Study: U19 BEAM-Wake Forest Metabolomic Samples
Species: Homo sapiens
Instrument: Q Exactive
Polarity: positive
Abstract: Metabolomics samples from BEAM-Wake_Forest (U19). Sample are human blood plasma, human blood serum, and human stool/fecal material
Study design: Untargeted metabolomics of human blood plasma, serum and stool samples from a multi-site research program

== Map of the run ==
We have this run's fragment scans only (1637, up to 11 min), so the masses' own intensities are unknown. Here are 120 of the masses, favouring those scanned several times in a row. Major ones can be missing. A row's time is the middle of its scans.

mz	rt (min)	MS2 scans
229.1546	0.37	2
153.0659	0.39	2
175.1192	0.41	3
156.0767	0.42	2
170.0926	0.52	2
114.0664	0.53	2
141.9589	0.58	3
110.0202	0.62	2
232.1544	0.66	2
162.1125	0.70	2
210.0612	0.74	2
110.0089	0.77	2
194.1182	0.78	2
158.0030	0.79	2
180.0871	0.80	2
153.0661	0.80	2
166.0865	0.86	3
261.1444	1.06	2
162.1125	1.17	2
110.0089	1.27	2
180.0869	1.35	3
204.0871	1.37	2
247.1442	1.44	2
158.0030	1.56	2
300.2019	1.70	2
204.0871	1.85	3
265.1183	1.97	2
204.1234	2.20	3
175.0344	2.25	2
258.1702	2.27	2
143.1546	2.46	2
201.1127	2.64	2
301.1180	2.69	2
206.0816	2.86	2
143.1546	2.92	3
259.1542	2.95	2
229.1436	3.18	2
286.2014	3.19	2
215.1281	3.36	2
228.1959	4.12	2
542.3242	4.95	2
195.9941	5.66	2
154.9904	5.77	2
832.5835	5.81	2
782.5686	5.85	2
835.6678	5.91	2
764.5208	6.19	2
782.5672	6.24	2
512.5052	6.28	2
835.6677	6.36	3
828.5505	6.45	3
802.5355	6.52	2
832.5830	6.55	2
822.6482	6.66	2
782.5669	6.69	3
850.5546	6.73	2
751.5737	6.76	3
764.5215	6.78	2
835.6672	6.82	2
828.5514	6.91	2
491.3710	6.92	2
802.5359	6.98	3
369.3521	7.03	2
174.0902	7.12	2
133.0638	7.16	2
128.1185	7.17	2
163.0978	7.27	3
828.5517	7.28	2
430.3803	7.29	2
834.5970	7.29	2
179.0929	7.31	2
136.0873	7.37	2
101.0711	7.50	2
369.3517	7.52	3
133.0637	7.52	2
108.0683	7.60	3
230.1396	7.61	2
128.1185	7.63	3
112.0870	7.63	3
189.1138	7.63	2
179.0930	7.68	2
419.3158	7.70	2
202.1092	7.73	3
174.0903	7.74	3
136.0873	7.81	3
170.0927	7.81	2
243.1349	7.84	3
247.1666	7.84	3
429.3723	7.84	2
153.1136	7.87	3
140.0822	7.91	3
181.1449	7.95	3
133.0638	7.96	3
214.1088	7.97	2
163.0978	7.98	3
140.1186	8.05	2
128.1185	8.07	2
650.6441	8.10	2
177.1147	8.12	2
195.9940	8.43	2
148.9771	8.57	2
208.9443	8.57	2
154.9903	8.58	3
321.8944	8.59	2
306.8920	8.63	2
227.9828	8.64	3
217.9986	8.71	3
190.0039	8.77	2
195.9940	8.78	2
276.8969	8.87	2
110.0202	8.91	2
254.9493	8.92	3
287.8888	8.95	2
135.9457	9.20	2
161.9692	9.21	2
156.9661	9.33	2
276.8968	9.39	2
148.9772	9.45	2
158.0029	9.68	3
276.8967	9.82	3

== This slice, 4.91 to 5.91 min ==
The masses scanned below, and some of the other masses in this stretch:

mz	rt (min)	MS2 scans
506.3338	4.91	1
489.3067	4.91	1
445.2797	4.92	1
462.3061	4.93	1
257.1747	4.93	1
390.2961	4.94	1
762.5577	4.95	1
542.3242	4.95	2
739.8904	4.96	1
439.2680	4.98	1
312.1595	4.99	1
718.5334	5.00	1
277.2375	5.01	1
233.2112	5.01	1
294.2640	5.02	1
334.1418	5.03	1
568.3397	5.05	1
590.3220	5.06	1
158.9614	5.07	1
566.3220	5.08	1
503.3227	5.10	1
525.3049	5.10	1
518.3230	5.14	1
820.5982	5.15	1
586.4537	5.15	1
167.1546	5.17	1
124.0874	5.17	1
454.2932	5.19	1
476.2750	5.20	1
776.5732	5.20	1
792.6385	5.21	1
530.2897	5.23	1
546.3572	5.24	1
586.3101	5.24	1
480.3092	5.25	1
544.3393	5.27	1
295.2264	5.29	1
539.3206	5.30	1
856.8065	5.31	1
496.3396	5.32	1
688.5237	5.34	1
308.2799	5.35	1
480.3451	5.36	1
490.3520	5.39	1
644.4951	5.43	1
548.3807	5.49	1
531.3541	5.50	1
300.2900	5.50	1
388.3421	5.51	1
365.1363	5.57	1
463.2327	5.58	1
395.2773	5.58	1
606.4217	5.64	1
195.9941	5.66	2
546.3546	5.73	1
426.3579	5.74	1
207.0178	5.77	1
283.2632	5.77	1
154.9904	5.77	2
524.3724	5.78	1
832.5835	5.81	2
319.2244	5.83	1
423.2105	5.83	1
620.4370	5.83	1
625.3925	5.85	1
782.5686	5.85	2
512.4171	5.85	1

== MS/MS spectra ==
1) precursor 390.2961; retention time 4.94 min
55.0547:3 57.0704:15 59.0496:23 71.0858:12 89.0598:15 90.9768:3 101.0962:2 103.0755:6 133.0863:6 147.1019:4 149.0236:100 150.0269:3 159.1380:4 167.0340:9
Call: By mass alone: 133.0863 C6H13O3+, 103.0755 C5H11O2+, 89.0598 C4H9O2+, 71.0858 C5H11+, 59.0496 C3H7O+, 57.0704 C4H9+.

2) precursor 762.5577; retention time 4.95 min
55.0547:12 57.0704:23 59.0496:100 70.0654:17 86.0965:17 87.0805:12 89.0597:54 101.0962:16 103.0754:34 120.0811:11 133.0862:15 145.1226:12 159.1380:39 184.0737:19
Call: Best ion formula, uncertain: C37H80NO14+. Confidence 0.74.
Assigned peaks:
55.0547 = C4H7+
57.0704 = C4H9+
59.0496 = C3H7O+
87.0805 = C5H11O+
89.0597 = C4H9O2+
101.0962 = C6H13O+
103.0754 = C5H11O2+
133.0862 = C6H13O3+
145.1226 = C8H17O2+
159.1380 = C9H19O2+

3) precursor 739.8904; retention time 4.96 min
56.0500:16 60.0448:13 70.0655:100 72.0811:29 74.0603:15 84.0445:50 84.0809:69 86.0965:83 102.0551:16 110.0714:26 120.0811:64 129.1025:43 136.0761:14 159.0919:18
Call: By mass alone: 159.0919 C10H11N2+, 136.0761 C8H10NO+, 129.1025 C6H13N2O+, 120.0811 C8H10N+, 110.0714 C5H8N3+, 102.0551 C4H8NO2+, 86.0965 C5H12N+, 84.0809 C5H10N+, 84.0445 C4H6NO+, 74.0603 C3H8NO+, 72.0811 C4H10N+, 70.0655 C4H8N+, 60.0448 C2H6NO+, 56.0500 C3H6N+.

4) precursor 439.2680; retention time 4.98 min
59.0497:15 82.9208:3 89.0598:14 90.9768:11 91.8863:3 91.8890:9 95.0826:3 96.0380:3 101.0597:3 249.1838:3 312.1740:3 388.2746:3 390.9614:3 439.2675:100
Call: By mass alone: 101.0597 C5H9O2+, 89.0598 C4H9O2+, 59.0497 C3H7O+.

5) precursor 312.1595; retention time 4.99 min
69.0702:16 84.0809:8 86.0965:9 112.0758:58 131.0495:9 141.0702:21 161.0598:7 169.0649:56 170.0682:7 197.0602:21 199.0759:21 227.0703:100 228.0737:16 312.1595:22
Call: [M+H]+ of C19H21NO3, probably Piperettine, O=C(C=CC=CC=Cc1ccc2c(c1)OCO2)N1CCCCC1. Confidence 0.72.
Structure candidates for C19H21NO3 [M+H]+, most likely first:
Piperettine, O=C(C=CC=CC=Cc1ccc2c(c1)OCO2)N1CCCCC1 72%
none of these 28%
Assigned peaks:
69.0702 = C5H9+
84.0809 = C5H10N+ tetrahydropyridinium (piperidine type)
86.0965 = C5H12N+ (piece *N1CCCCC1)
112.0758 = C6H10NO+ (piece *C(=O)N1CCCCC1)
131.0495 = C9H7O+
141.0702 = C11H9+
161.0598 = C10H9O2+
169.0649 = C12H9O+
197.0602 = C13H9O2+
199.0759 = C13H11O2+ (piece *C=CC=CC=Cc1ccc2c(c1)OCO2)
227.0703 = C14H11O3+ (piece *C(=O)C=CC=CC=Cc1ccc2c(c1)OCO2)
312.1595 = C19H22NO3+ (precursor)

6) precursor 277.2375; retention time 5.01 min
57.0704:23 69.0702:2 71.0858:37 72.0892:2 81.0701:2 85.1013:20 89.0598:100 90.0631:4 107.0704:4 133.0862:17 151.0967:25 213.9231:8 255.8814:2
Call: [M+H]+ of C15H32O4; best candidate, uncertain: 2-[2-(2-nonoxyethoxy)ethoxy]ethanol, CCCCCCCCCOCCOCCOCCO. Confidence 0.66.
Structure candidates for C15H32O4 [M+H]+, most likely first:
2-[2-(2-nonoxyethoxy)ethoxy]ethanol, CCCCCCCCCOCCOCCOCCO 66%
none of these 34%
Assigned peaks:
57.0704 = C4H9+
71.0858 = C5H11+
85.1013 = C6H13+
151.0967 = C6H15O4+

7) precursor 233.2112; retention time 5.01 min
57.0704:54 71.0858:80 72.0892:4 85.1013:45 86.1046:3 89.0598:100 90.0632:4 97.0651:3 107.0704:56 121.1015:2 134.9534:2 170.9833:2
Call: [M+H]+ of C13H28O3; best candidate, uncertain: 2-(2-nonoxyethoxy)ethanol, CCCCCCCCCOCCOCCO. Confidence 0.57.
Structure candidates for C13H28O3 [M+H]+, most likely first:
2-(2-nonoxyethoxy)ethanol, CCCCCCCCCOCCOCCO 57%
2-[2-(7-methyloctoxy)ethoxy]ethanol, CC(C)CCCCCCOCCOCCO 4%
none of these 39%
Assigned peaks:
57.0704 = C4H9+
71.0858 = C5H11+
85.1013 = C6H13+
107.0704 = C4H11O3+

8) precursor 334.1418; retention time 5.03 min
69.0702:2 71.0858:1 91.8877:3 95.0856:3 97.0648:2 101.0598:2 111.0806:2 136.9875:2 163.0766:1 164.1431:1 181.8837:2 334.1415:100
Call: Comes out with scan 5, and the two masses fit one molecule, C19H21NO3, as [M+H]+ there and [M+Na]+ here. The ion is then C19H21NNaO3+.
Assigned peaks:
69.0702 = C5H9+
71.0858 = C5H11+
95.0856 = C7H11+
97.0648 = C6H9O+
101.0598 = C5H9O2+
111.0806 = C7H11O+
164.1431 = C11H18N+
334.1415 = C19H21NNaO3+ (precursor)

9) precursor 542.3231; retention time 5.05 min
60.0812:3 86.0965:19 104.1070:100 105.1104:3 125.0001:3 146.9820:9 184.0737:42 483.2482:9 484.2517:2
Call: Likely the lipid LPC 20:5 (C28H48NO7P, [M+H]+). Confidence 0.79.
Assigned peaks:
86.0965 = C5H12N+
104.1070 = C5H14NO+
184.0737 = C5H15NO4P+

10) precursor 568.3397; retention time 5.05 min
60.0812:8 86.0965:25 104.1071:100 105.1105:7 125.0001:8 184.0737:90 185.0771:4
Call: Level 3: LPC 22:6 | C30H50NO7P | [M+H]+.
Assigned peaks:
60.0812 = C3H10N+
86.0965 = C5H12N+
104.1071 = C5H14NO+
125.0001 = C2H6O4P+
184.0737 = C5H15NO4P+

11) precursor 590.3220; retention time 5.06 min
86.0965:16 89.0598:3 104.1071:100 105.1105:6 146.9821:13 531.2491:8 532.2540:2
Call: Elutes with scan 10, and together they fit one molecule, C30H50NO7P, as [M+H]+ there and [M+Na]+ here. Tentatively the lipid LPC 22:6 (C30H50NO7P, [M+Na]+). Confidence 0.69.
Assigned peaks:
86.0965 = C5H12N+
104.1071 = C5H14NO+
146.9821 = C2H5NaO4P+
531.2491 = C27H41NaO7P+ loss of C3H9N

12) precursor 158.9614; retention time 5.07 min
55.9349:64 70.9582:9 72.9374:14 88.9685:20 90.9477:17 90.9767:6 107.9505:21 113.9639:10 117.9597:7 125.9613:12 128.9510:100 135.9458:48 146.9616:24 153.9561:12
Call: Reads as salt cluster ion. Confidence 0.80.

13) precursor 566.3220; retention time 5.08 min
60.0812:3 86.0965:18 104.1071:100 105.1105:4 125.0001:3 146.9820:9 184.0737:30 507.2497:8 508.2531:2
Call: C28H50NNaO7P+; most likely C28H50NO7P as [M+Na]+. No structure assigned. Confidence 0.97.
Assigned peaks:
86.0965 = C5H12N+
104.1071 = C5H14NO+
146.9820 = C2H5NaO4P+
507.2497 = C25H41NaO7P+ loss of C3H9N

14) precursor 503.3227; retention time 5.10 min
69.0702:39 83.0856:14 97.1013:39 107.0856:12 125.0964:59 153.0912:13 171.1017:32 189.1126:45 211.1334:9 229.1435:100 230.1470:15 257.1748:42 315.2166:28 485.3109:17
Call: C26H47O9+; most likely C26H46O9 as [M+H]+. No structure assigned. Confidence 0.79.
Assigned peaks:
69.0702 = C5H9+
83.0856 = C6H11+
97.1013 = C7H13+
107.0856 = C8H11+
125.0964 = C8H13O+
153.0912 = C9H13O2+
171.1017 = C9H15O3+
189.1126 = C9H17O4+
211.1334 = C12H19O3+
229.1435 = C12H21O4+
257.1748 = C14H25O4+
315.2166 = C17H31O5+
485.3109 = C26H45O8+ loss of H2O

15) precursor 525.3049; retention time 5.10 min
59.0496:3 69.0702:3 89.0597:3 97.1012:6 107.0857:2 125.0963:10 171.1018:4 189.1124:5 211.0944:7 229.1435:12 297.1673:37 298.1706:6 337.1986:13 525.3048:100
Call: Appears at about the same time as scan 14, and the two masses fit one molecule, C26H46O9, as [M+H]+ there and [M+Na]+ here. So this ion is probably C26H46NaO9+.
Assigned peaks:
59.0496 = C3H7O+
69.0702 = C5H9+
89.0597 = C4H9O2+
97.1012 = C7H13+
107.0857 = C8H11+
125.0963 = C8H13O+
171.1018 = C9H15O3+
189.1124 = C9H17O4+
211.0944 = C9H16NaO4+
229.1435 = C12H21O4+
297.1673 = C14H26NaO5+
337.1986 = C17H30NaO5+
525.3048 = C26H46NaO9+ (precursor)

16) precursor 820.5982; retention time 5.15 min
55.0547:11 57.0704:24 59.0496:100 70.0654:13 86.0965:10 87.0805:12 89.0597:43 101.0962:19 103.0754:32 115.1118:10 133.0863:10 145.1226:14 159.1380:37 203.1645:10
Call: Best ion formula, uncertain: C40H86NO15+. Confidence 0.58.
Assigned peaks:
55.0547 = C4H7+
57.0704 = C4H9+
59.0496 = C3H7O+
87.0805 = C5H11O+
89.0597 = C4H9O2+
101.0962 = C6H13O+
103.0754 = C5H11O2+
115.1118 = C7H15O+
133.0863 = C6H13O3+
145.1226 = C8H17O2+
159.1380 = C9H19O2+
203.1645 = C11H23O3+

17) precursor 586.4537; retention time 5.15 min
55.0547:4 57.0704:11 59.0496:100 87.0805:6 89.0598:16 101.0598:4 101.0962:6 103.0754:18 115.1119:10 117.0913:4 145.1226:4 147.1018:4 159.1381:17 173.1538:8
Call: C29H64NO10+; most likely C29H60O10 as [M+NH4]+. No structure assigned. Confidence 0.89. Class: Organooxygen compounds.
Assigned peaks:
55.0547 = C4H7+
57.0704 = C4H9+
59.0496 = C3H7O+
87.0805 = C5H11O+
89.0598 = C4H9O2+
101.0598 = C5H9O2+
101.0962 = C6H13O+
103.0754 = C5H11O2+
115.1119 = C7H15O+
145.1226 = C8H17O2+
159.1381 = C9H19O2+
173.1538 = C10H21O2+

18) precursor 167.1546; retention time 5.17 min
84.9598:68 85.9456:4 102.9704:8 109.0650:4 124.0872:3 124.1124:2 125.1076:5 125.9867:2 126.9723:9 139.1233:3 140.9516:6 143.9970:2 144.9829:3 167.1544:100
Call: Best ion formula, uncertain: C10H19N2+. The call may need more than this one scan.

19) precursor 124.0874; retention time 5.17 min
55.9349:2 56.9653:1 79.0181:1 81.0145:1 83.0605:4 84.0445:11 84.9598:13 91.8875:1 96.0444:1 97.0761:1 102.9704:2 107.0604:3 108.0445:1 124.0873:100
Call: Best ion formula, uncertain: C6H10N3+. The call may need more than this one scan.

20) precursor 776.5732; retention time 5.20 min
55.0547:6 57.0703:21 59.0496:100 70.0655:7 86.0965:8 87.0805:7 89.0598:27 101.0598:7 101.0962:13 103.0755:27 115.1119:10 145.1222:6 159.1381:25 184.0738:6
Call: C38H82NO14+; most likely C38H78O14 as [M+NH4]+. No structure assigned. Confidence 0.77.
Assigned peaks:
55.0547 = C4H7+
57.0703 = C4H9+
59.0496 = C3H7O+
87.0805 = C5H11O+
89.0598 = C4H9O2+
101.0598 = C5H9O2+
101.0962 = C6H13O+
103.0755 = C5H11O2+
115.1119 = C7H15O+
145.1222 = C8H17O2+
159.1381 = C9H19O2+

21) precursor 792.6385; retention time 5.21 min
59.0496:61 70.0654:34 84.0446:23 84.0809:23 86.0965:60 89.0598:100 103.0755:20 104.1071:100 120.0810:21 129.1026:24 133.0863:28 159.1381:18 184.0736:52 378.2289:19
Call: By mass alone: 159.1381 C9H19O2+, 133.0863 C6H13O3+, 129.1026 C6H13N2O+, 120.0810 C8H10N+, 104.1071 C5H14NO+, 103.0755 C5H11O2+, 89.0598 C4H9O2+, 86.0965 C5H12N+, 84.0809 C5H10N+, 84.0446 C4H6NO+, 70.0654 C4H8N+, 59.0496 C3H7O+.

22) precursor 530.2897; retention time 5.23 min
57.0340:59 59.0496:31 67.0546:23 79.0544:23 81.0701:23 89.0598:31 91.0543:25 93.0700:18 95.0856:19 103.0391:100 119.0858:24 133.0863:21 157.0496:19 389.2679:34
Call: Best ion formula, uncertain: C26H45NO8P+.
Assigned peaks:
57.0340 = C3H5O+
59.0496 = C3H7O+
67.0546 = C5H7+
79.0544 = C6H7+
81.0701 = C6H9+
89.0598 = C4H9O2+
91.0543 = C7H7+
93.0700 = C7H9+
95.0856 = C7H11+
103.0391 = C4H7O3+
119.0858 = C9H11+
133.0863 = C6H13O3+
157.0496 = C7H9O4+

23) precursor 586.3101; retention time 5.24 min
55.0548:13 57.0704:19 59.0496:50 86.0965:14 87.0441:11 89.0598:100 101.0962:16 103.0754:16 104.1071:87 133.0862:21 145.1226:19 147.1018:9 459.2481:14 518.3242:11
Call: By mass alone: 147.1018 C7H15O3+, 145.1226 C8H17O2+, 133.0862 C6H13O3+, 104.1071 C5H14NO+, 103.0754 C5H11O2+, 101.0962 C6H13O+, 89.0598 C4H9O2+, 87.0441 C4H7O2+, 86.0965 C5H12N+, 59.0496 C3H7O+, 57.0704 C4H9+, 55.0548 C4H7+.

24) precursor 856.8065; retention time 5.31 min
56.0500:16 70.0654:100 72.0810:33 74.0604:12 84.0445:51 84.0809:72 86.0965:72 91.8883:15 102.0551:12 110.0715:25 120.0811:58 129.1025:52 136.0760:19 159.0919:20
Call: By mass alone: 159.0919 C10H11N2+, 136.0760 C8H10NO+, 129.1025 C6H13N2O+, 120.0811 C8H10N+, 110.0715 C5H8N3+, 102.0551 C4H8NO2+, 86.0965 C5H12N+, 84.0809 C5H10N+, 84.0445 C4H6NO+, 74.0604 C3H8NO+, 72.0810 C4H10N+, 70.0654 C4H8N+, 56.0500 C3H6N+.

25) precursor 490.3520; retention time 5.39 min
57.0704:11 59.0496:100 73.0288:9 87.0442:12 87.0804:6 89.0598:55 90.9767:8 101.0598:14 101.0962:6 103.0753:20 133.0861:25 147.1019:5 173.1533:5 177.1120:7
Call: By mass alone: 133.0861 C6H13O3+, 103.0753 C5H11O2+, 101.0962 C6H13O+, 101.0598 C5H9O2+, 89.0598 C4H9O2+, 87.0804 C5H11O+, 87.0442 C4H7O2+, 73.0288 C3H5O2+, 59.0496 C3H7O+, 57.0704 C4H9+.

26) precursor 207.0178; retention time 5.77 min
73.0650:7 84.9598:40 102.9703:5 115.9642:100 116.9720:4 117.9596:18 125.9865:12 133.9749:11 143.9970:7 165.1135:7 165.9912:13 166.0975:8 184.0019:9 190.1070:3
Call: Reads as inorganic or metal-containing ion. Confidence 0.80.

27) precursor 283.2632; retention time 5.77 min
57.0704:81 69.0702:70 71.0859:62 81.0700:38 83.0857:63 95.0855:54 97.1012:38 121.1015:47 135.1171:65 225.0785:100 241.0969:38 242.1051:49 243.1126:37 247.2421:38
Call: The ion is C18H35O2+. Confidence 1.00.
Assigned peaks:
57.0704 = C4H9+
69.0702 = C5H9+
71.0859 = C5H11+
81.0700 = C6H9+
83.0857 = C6H11+
95.0855 = C7H11+
97.1012 = C7H13+
121.1015 = C9H13+
135.1171 = C10H15+
247.2421 = C18H31+ loss of 2 H2O

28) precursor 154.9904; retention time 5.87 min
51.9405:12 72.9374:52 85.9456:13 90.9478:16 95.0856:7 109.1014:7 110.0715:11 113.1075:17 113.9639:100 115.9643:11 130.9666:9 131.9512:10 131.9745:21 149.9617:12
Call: Likely iron adduct ion: FeC4H7N2O+. Confidence 0.94.

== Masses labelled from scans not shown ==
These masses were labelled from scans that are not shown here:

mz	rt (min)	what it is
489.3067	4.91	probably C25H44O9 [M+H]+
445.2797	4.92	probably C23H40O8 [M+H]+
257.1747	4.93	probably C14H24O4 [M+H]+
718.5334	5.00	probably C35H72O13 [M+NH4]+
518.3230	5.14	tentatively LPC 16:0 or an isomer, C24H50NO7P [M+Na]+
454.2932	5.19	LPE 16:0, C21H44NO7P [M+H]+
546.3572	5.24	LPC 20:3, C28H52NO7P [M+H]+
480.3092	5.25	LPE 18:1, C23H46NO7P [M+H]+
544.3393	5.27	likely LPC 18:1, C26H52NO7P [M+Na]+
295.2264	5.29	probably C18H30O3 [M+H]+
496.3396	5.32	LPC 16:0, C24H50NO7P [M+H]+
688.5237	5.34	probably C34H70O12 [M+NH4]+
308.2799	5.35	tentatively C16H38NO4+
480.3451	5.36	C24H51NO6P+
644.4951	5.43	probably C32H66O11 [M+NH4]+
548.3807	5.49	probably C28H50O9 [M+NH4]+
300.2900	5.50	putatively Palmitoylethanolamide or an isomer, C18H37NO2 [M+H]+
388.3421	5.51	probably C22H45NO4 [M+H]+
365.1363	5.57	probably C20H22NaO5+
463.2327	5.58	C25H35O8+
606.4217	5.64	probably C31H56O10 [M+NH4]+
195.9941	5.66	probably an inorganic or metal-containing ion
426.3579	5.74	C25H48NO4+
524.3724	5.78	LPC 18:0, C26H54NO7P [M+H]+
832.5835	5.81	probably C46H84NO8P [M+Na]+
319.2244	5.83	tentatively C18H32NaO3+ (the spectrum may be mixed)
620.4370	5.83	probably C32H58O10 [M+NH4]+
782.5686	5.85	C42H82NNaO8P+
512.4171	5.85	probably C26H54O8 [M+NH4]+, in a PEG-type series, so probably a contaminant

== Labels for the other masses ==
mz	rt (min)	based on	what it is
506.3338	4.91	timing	probably [M+NH4]+ of the molecule that gives 489.3067 (C25H44O9)
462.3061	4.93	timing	probably [M+NH4]+ of the molecule that gives 445.2797 (C23H40O8)
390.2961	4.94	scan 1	unknown
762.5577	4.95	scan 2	tentatively C37H80NO14+
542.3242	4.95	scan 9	likely LPC 20:5, C28H48NO7P [M+H]+
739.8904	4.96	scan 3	unknown
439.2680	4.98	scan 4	unknown
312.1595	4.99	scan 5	likely Piperettine, C19H21NO3 [M+H]+
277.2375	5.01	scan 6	tentatively 2-[2-(2-nonoxyethoxy)ethoxy]ethanol, C15H32O4 [M+H]+, usually a lab contaminant
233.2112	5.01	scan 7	tentatively 2-(2-nonoxyethoxy)ethanol, C13H28O3 [M+H]+, usually a lab contaminant
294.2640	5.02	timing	probably [M+NH4]+ of the molecule that gives 277.2375 (tentatively 2-[2-(2-nonoxyethoxy)ethoxy]ethanol), usually a lab contaminant
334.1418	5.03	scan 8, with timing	probably [M+Na]+ of the molecule that gives 312.1595 (likely Piperettine)
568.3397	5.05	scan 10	LPC 22:6, C30H50NO7P [M+H]+
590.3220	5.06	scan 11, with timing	probably [M+Na]+ of the molecule that gives 568.3397 (LPC 22:6)
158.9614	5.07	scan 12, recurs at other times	probably a salt cluster ion (perhaps background, or a peak's tail)
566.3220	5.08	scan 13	probably C28H50NO7P [M+Na]+
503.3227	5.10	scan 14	probably C26H46O9 [M+H]+
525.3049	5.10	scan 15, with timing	probably [M+Na]+ of the molecule that gives 503.3227 (C26H46O9)
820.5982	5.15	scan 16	tentatively C40H86NO15+
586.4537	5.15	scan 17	probably C29H60O10 [M+NH4]+
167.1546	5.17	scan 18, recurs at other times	tentatively C10H19N2+ (perhaps background, or a peak's tail)
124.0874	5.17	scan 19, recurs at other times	tentatively C6H10N3+ (perhaps background, or a peak's tail)
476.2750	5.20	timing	probably [M+Na]+ of the molecule that gives 454.2932 (LPE 16:0)
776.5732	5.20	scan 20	probably C38H78O14 [M+NH4]+
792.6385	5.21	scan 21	unknown
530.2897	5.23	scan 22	tentatively C26H45NO8P+
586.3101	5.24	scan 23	unknown
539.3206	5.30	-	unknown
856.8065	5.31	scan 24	unknown
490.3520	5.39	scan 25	unknown
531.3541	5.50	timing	probably [M+H]+ of the molecule that gives 548.3807 (C28H50O9)
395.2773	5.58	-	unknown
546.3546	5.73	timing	probably [M+Na]+ of the molecule that gives 524.3724 (LPC 18:0)
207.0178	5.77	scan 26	probably an inorganic or metal-containing ion
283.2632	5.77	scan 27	C18H35O2+
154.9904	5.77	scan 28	probably an iron adduct ion
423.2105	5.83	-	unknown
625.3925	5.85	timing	probably [M+Na]+ of the molecule that gives 620.4370 (C32H58O10)

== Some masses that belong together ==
- At 4.91 min, 2 masses probably come from one molecule, C25H44O9: 489.3067 [M+H]+ and 506.3338 [M+NH4]+.
- At 4.92 min, 2 masses probably come from one molecule, C23H40O8: 445.2797 [M+H]+ and 462.3061 [M+NH4]+.
- At 4.99 min, 2 masses probably come from one molecule, likely Piperettine (C19H21NO3): 312.1595 [M+H]+ and 334.1418 [M+Na]+.
- At 5.01 min, 2 masses probably come from one molecule, tentatively 2-[2-(2-nonoxyethoxy)ethoxy]ethanol (C15H32O4), usually a lab contaminant: 277.2375 [M+H]+ and 294.2640 [M+NH4]+.
- At 5.05 min, 2 masses probably come from one molecule, LPC 22:6 (C30H50NO7P): 568.3397 [M+H]+ and 590.3220 [M+Na]+.
- At 5.10 min, 2 masses probably come from one molecule, C26H46O9: 503.3227 [M+H]+ and 525.3049 [M+Na]+.
- At 5.19 min, 2 masses probably come from one molecule, LPE 16:0 (C21H44NO7P): 454.2932 [M+H]+ and 476.2750 [M+Na]+.
- At 5.49 min, 2 masses probably come from one molecule, C28H50O9: 548.3807 [M+NH4]+ and 531.3541 [M+H]+.
- At 5.78 min, 2 masses probably come from one molecule, LPC 18:0 (C26H54NO7P): 524.3724 [M+H]+ and 546.3546 [M+Na]+.
- At 5.83 min, 2 masses probably come from one molecule, C32H58O10: 620.4370 [M+NH4]+ and 625.3925 [M+Na]+.